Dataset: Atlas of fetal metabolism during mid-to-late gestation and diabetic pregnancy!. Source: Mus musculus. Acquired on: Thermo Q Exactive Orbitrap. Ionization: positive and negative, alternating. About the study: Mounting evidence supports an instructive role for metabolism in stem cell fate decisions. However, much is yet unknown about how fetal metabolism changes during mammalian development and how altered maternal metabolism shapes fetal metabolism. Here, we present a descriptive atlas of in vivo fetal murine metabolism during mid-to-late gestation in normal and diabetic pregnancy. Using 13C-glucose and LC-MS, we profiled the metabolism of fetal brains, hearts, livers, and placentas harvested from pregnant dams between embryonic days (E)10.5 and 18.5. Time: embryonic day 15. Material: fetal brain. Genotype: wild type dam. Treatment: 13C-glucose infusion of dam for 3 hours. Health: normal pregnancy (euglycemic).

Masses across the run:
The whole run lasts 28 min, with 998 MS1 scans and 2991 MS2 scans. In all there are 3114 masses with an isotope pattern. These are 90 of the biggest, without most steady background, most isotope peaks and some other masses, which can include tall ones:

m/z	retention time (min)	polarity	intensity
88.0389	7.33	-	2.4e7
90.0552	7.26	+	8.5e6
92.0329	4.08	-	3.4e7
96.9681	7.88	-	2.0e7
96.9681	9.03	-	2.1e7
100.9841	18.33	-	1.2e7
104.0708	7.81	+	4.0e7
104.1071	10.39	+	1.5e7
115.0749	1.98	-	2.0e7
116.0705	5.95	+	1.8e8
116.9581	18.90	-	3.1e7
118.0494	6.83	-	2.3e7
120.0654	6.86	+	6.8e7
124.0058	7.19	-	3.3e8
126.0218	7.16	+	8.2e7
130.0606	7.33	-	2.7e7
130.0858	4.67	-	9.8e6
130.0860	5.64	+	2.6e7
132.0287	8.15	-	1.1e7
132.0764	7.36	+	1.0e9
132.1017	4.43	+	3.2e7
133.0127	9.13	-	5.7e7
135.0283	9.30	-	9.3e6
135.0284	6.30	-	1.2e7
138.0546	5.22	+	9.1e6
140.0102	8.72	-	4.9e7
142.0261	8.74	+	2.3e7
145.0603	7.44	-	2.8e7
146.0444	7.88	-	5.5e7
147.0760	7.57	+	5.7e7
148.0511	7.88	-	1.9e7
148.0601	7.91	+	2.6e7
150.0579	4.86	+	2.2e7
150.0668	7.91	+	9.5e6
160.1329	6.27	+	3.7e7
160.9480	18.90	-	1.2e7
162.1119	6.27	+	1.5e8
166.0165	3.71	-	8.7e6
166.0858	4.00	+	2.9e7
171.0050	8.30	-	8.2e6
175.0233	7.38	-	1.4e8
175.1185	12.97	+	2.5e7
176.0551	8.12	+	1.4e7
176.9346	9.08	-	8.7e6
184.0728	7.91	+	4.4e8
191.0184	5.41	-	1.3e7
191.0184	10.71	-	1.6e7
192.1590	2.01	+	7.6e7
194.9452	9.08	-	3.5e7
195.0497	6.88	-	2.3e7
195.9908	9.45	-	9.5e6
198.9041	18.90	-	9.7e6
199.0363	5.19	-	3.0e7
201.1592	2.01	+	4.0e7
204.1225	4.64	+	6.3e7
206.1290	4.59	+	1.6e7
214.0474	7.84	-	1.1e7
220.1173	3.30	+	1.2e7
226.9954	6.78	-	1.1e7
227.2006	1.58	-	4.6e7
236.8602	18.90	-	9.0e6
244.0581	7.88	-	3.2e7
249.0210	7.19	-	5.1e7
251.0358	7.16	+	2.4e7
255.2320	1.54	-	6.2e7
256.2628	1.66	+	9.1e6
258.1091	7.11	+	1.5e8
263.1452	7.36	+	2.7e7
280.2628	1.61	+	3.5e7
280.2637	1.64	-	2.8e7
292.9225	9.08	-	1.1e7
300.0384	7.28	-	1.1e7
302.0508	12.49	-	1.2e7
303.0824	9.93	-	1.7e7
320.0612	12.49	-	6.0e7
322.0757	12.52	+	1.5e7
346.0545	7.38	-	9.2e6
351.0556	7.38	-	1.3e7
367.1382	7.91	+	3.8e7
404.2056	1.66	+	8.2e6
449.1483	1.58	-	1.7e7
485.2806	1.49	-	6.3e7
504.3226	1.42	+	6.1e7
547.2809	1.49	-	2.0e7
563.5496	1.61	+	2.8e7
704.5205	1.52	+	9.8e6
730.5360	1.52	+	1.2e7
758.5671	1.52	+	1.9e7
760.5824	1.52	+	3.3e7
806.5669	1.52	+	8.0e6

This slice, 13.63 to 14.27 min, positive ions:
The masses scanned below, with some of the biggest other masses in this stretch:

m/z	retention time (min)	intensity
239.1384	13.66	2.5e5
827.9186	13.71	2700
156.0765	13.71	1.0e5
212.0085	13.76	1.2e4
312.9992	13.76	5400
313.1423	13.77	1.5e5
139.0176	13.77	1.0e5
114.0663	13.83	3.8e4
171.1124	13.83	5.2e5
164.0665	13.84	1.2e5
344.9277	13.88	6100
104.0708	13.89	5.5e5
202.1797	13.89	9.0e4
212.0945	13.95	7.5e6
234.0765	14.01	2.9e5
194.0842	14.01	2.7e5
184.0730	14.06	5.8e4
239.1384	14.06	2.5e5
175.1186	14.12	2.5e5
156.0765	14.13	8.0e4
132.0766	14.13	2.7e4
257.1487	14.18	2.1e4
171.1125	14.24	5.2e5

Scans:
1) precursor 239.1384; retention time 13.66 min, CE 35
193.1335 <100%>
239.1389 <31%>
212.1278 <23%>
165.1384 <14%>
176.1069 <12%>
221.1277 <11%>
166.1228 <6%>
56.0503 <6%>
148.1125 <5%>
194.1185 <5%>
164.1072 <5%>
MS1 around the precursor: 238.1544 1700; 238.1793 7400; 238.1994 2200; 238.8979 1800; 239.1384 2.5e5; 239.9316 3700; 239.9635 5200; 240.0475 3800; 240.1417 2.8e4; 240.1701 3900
Composition C12H19N2O3+; not identified further. Class: Carboxylic acids and derivatives.
Peaks:
56.0503 C3H6N+
148.1125 C10H14N+ loss of C2H5NO3
164.1072 C10H14NO+ loss of C2H5NO2
165.1384 C10H17N2+ loss of C2H2O3
166.1228 C10H16NO+ loss of C2H3NO2
176.1069 C11H14NO+ loss of CH5NO2
193.1335 C11H17N2O+ loss of CH2O2
194.1185 C11H16NO2+ loss of CH3NO
212.1278 C11H18NO3+ loss of HCN
221.1277 C12H17N2O2+ loss of H2O
239.1389 C12H19N2O3+ precursor
Ranked candidates for C12H18N2O3 [M+H]+:
O=C(O)C1C2CNCC(C2)C2CCCC(=O)N21 4%
2-amino-6-(2-formyl-5-methylpyrrol-1-yl)hexanoic acid, Cc1ccc(C=O)n1CCCCC(N)C(=O)O (in silico) 4%
O=C(O)C1CC2(CN1)CC1(CCCC1)NC2=O 3%
none of these 89%

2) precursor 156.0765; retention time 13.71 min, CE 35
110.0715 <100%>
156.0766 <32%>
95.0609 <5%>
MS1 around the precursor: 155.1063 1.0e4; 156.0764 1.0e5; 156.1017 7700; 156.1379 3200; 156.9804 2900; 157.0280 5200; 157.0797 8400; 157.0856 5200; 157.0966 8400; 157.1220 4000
histidine, NC(Cc1c[nH]cn1)C(=O)O; C6H9N3O2, [M+H]+. No standard was run. Class: Carboxylic acids and derivatives.
Peaks:
95.0609 C5H7N2+ loss of CH3NO2
110.0715 C5H8N3+ histidine immonium
156.0766 C6H10N3O2+ precursor
Ranked candidates for C6H9N3O2 [M+H]+:
histidine, NC(Cc1c[nH]cn1)C(=O)O 95%
none of these 5%

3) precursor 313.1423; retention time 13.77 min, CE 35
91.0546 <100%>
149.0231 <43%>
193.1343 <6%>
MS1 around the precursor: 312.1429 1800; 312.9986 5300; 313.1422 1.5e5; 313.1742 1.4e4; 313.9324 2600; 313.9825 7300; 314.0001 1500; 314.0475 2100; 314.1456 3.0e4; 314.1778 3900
[M+H]+ of C19H20O4; probably Benzyl butyl phthalate, CCCCOC(=O)c1ccccc1C(=O)OCc1ccccc1 or a near isomer. Class: Benzene and substituted derivatives.
Peaks:
91.0546 C7H7+
149.0231 C8H5O3+

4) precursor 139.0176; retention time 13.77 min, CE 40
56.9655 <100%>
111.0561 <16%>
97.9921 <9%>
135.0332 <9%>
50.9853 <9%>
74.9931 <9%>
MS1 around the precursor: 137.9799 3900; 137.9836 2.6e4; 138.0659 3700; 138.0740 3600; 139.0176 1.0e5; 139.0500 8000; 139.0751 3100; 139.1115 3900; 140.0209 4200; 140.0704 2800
Probably not a sample metabolite as such: calcium adduct ion, CaC4H7N2O+. A better scan would help confirm this.

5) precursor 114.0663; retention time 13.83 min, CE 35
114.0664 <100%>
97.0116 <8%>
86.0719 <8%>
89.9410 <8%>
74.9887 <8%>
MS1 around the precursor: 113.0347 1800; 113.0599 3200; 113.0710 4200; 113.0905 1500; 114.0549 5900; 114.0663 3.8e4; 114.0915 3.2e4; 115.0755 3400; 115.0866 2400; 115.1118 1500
Composition C4H8N3O+; not identified further. A better scan would help confirm this. The spectrum may be mixed.

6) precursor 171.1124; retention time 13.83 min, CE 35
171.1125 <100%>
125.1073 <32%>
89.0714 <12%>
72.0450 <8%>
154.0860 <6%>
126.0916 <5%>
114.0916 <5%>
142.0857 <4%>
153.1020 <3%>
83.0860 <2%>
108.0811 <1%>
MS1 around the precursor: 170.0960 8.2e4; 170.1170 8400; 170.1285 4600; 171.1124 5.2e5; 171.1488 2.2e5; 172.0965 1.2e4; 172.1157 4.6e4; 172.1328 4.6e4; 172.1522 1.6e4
Composition C8H15N2O2+; not identified further.
Peaks:
72.0450 C3H6NO+ loss of C5H9NO
83.0860 C6H11+ loss of C2H4N2O2
89.0714 C3H9N2O+ loss of C5H6O
108.0811 C7H10N+ loss of CH5NO2
114.0916 C6H12NO+ loss of C2H3NO
125.1073 C7H13N2+ loss of CH2O2
126.0916 C7H12NO+ loss of CH3NO
142.0857 C7H12NO2+ loss of CH3N
153.1020 C8H13N2O+ loss of H2O
154.0860 C8H12NO2+ loss of NH3
171.1125 C8H15N2O2+ precursor
Ranked candidates for C8H14N2O2 [M+H]+:
1,5-diazecane-2,6-dione, O=C1CCCCNC(=O)CCN1 10%
none of these 90%

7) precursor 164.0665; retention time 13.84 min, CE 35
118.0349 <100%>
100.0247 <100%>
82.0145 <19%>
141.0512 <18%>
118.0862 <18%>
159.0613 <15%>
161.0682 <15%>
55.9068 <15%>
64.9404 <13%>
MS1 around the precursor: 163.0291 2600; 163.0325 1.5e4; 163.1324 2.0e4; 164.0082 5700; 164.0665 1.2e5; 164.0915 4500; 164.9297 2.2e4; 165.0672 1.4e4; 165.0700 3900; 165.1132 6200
Probably not a sample metabolite as such: magnesium adduct ion, MgC6H10N3O+.

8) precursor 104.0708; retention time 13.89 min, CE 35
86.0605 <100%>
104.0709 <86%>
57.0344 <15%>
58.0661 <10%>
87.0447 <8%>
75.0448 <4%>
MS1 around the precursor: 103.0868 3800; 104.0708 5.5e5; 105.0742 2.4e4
Tentatively 3-aminoisobutanoic acid, CC(CN)C(=O)O (C4H9NO2, [M+H]+).
Peaks:
57.0344 C3H5O+ loss of CH5NO
58.0661 C3H8N+ loss of CH2O2
75.0448 C3H7O2+ loss of CH3N
86.0605 C4H8NO+ loss of H2O
87.0447 C4H7O2+ loss of NH3
104.0709 C4H10NO2+ precursor
Ranked candidates for C4H9NO2 [M+H]+:
3-aminoisobutanoic acid, CC(CN)C(=O)O 62%
none of these 38%

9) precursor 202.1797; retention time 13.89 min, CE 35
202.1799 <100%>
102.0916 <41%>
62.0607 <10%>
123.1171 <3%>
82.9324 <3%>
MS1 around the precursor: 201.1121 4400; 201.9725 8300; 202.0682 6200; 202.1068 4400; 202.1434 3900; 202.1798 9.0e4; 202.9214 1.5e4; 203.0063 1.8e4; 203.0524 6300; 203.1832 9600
Likely 4-Hydroxy-1-(2-hydroxyethyl)-2,2,6,6-tetramethylpiperidine, CC1(C)CC(O)CC(C)(C)N1CCO (C11H23NO2, [M+H]+). Class: Piperidines.
Peaks:
62.0607 C2H8NO+
102.0916 C5H12NO+
123.1171 C9H15+
202.1799 C11H24NO2+ precursor
Ranked candidates for C11H23NO2 [M+H]+:
4-Hydroxy-1-(2-hydroxyethyl)-2,2,6,6-tetramethylpiperidine, CC1(C)CC(O)CC(C)(C)N1CCO 78%
1-(2-hydroxyethyl)-2,2,5,6-tetramethylpiperidin-4-ol, CC1C(O)CC(C)(C)N(CCO)C1C 4%
1-(2-hydroxyethyl)-2,2,5,5-tetramethylpiperidin-4-ol, CC1(C)CN(CCO)C(C)(C)CC1O 4%
none of these 14%

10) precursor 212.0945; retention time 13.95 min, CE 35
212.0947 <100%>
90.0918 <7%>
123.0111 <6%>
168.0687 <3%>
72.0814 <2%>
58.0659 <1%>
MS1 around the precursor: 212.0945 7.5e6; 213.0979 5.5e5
Composition C7H18NO4S+; not identified further. Class: Organic sulfonic acids and derivatives.
Peaks:
58.0659 C3H8N+
72.0814 C4H10N+
90.0918 C4H12NO+
123.0111 C3H7O3S+ loss of C4H11NO
168.0687 C5H14NO3S+ loss of C2H4O
212.0947 C7H18NO4S+ precursor

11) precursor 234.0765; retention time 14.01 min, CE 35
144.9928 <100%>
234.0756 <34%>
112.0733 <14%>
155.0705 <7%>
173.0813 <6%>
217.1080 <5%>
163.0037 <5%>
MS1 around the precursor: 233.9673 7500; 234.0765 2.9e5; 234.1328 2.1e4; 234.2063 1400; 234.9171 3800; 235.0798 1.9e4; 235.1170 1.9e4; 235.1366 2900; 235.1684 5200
Tentatively C[N+](C)(CCO)CCCS(=O)(=O)[O-] (C7H17NO4S, [M+Na]+). Class: Organic sulfonic acids and derivatives.
Peaks:
112.0733 C4H11NNaO+
144.9928 C3H6NaO3S+ loss of C4H11NO
163.0037 C3H8NaO4S+ loss of C4H9N
234.0756 C7H17NNaO4S+ precursor
Ranked candidates for C7H17NO4S [M+Na]+:
C[N+](C)(CCO)CCCS(=O)(=O)[O-] 59%
none of these 41%

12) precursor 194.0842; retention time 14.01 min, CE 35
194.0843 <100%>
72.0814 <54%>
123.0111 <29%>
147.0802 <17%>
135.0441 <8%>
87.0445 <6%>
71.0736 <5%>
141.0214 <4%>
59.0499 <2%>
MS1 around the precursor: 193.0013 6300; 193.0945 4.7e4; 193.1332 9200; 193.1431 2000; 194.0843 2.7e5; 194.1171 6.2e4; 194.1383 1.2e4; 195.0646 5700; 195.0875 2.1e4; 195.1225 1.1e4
Tentative composition C7H16NO3S+.
Peaks:
59.0499 C3H7O+
72.0814 C4H10N+
87.0445 C4H7O2+
123.0111 C3H7O3S+ loss of C4H9N
194.0843 C7H16NO3S+ precursor

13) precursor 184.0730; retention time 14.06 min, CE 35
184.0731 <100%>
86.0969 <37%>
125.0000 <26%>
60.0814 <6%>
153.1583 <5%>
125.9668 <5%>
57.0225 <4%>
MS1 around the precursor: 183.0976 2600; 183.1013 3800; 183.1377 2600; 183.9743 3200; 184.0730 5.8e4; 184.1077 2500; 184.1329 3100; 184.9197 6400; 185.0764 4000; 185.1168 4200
Phosphocholine, C[N+](C)(C)CCOP(=O)([O-])O; C5H15NO4P, [M]+. No standard was run.
Peaks:
60.0814 C3H10N+ protonated trimethylamine
86.0969 C5H12N+ loss of H3PO4
125.0000 C2H6O4P+ loss of C3H9N
184.0731 C5H15NO4P+ precursor
Ranked candidates for C5H14NO4P [M]+:
Phosphocholine, C[N+](C)(C)CCOP(=O)([O-])O 94%
none of these 6%

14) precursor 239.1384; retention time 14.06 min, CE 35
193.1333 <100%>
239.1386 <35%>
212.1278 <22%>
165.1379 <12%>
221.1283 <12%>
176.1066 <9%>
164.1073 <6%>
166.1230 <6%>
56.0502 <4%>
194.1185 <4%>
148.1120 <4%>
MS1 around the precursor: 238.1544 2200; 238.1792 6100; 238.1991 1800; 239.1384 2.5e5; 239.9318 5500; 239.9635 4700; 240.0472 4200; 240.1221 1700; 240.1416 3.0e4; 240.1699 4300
Composition C12H19N2O3+; not identified further. Class: Carboxylic acids and derivatives.
Peaks:
56.0502 C3H6N+
148.1120 C10H14N+ loss of C2H5NO3
164.1073 C10H14NO+ loss of C2H5NO2
165.1379 C10H17N2+ loss of C2H2O3
166.1230 C10H16NO+ loss of C2H3NO2
176.1066 C11H14NO+ loss of CH5NO2
193.1333 C11H17N2O+ loss of CH2O2
194.1185 C11H16NO2+ loss of CH3NO
212.1278 C11H18NO3+ loss of HCN
221.1283 C12H17N2O2+ loss of H2O
239.1386 C12H19N2O3+ precursor
Ranked candidates for C12H18N2O3 [M+H]+:
O=C(O)C1C2CNCC(C2)C2CCCC(=O)N21 4%
2-amino-6-(2-formyl-5-methylpyrrol-1-yl)hexanoic acid, Cc1ccc(C=O)n1CCCCC(N)C(=O)O (in silico) 4%
O=C(O)C1CC2(CN1)CC1(CCCC1)NC2=O 3%
none of these 89%

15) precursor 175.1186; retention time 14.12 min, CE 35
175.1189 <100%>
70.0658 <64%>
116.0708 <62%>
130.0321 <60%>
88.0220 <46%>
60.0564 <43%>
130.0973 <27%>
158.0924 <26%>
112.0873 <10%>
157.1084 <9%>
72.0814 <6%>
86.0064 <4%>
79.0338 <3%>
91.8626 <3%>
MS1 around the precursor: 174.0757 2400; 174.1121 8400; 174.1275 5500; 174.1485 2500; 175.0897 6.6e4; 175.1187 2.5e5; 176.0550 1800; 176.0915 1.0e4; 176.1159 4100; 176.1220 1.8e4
Tentatively Arginine, NC(N)=NCCCC(N)C(=O)O (C6H14N4O2, [M+H]+). Class: Carboxylic acids and derivatives.
Peaks:
70.0658 C4H8N+
72.0814 C4H10N+
112.0873 C5H10N3+ loss of CH5NO2
116.0708 C5H10NO2+ loss of CH5N3
130.0973 C5H12N3O+ loss of CH3NO
157.1084 C6H13N4O+ loss of H2O
158.0924 C6H12N3O2+ loss of NH3
175.1189 C6H15N4O2+ precursor
Ranked candidates for C6H14N4O2 [M+H]+:
Arginine, NC(N)=NCCCC(N)C(=O)O 69%
none of these 31%

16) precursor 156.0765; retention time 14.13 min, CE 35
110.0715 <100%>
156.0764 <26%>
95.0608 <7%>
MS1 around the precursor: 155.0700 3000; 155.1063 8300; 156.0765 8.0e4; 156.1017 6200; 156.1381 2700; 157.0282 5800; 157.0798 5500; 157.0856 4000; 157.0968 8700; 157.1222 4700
histidine, NC(Cc1c[nH]cn1)C(=O)O; C6H9N3O2, [M+H]+. No standard was run. Class: Carboxylic acids and derivatives.
Peaks:
95.0608 C5H7N2+ loss of CH3NO2
110.0715 C5H8N3+ histidine immonium
156.0764 C6H10N3O2+ precursor
Ranked candidates for C6H9N3O2 [M+H]+:
histidine, NC(Cc1c[nH]cn1)C(=O)O 95%
none of these 5%

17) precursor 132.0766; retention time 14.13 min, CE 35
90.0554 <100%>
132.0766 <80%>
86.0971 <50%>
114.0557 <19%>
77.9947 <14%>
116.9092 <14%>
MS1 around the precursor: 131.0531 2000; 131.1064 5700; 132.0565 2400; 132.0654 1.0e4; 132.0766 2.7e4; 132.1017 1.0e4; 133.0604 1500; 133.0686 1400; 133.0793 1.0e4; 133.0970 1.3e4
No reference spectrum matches. No confident formula. Fragments with one fitting formula: 90.0554 C3H8NO2+.

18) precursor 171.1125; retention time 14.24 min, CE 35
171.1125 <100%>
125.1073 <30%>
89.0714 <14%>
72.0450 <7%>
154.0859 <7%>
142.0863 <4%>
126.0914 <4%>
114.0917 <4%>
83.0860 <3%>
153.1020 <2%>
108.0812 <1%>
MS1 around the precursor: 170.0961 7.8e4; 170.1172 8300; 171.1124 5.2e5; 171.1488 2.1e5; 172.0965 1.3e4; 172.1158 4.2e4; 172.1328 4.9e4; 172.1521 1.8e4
Composition C8H15N2O2+; not identified further.
Peaks:
72.0450 C3H6NO+ loss of C5H9NO
83.0860 C6H11+ loss of C2H4N2O2
89.0714 C3H9N2O+ loss of C5H6O
108.0812 C7H10N+ loss of CH5NO2
114.0917 C6H12NO+ loss of C2H3NO
125.1073 C7H13N2+ loss of CH2O2
126.0914 C7H12NO+ loss of CH3NO
142.0863 C7H12NO2+ loss of CH3N
153.1020 C8H13N2O+ loss of H2O
154.0859 C8H12NO2+ loss of NH3
171.1125 C8H15N2O2+ precursor
Ranked candidates for C8H14N2O2 [M+H]+:
1,5-diazecane-2,6-dione, O=C1CCCCNC(=O)CCN1 10%
none of these 90%

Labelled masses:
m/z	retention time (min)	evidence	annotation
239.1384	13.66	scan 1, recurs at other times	C12H19N2O3+ (perhaps background, or a peak's tail)
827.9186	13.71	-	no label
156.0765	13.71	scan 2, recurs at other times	histidine, C6H9N3O2 [M+H]+ (perhaps background, or a peak's tail)
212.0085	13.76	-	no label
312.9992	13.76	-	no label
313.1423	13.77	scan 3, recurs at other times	likely Benzyl butyl phthalate or an isomer, C19H20O4 [M+H]+, usually a lab contaminant (perhaps background, or a peak's tail)
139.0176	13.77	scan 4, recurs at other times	probably a calcium adduct ion (perhaps background, or a peak's tail)
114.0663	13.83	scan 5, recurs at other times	probably C4H8N3O+ (the spectrum may be mixed) (perhaps background, or a peak's tail)
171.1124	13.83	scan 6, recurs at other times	C8H15N2O2+ (perhaps background, or a peak's tail)
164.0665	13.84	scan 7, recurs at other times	probably a magnesium adduct ion (perhaps background, or a peak's tail)
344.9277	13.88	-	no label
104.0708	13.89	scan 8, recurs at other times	tentatively 3-aminoisobutanoic acid, C4H9NO2 [M+H]+ (perhaps background, or a peak's tail)
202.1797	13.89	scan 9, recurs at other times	likely 4-Hydroxy-1-(2-hydroxyethyl)-2,2,6,6-tetramethylpiperidine, C11H23NO2 [M+H]+, usually a lab contaminant (perhaps background, or a peak's tail)
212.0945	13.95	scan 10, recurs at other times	C7H18NO4S+ (perhaps background, or a peak's tail)
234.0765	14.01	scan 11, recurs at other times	tentatively C[N+](C)(CCO)CCCS(=O)(=O)[O-], C7H17NO4S [M+Na]+, usually a lab contaminant (perhaps background, or a peak's tail)
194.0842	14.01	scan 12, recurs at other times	tentatively C7H16NO3S+ (perhaps background, or a peak's tail)
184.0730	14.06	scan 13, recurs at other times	Phosphocholine, C5H15NO4P [M]+ (perhaps background, or a peak's tail)
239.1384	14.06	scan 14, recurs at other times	C12H19N2O3+ (perhaps background, or a peak's tail)
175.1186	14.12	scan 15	tentatively Arginine, C6H14N4O2 [M+H]+
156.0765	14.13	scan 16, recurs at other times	histidine, C6H9N3O2 [M+H]+ (perhaps background, or a peak's tail)
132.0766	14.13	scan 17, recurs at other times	no label (perhaps background, or a peak's tail)
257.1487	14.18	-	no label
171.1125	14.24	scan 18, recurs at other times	C8H15N2O2+ (perhaps background, or a peak's tail)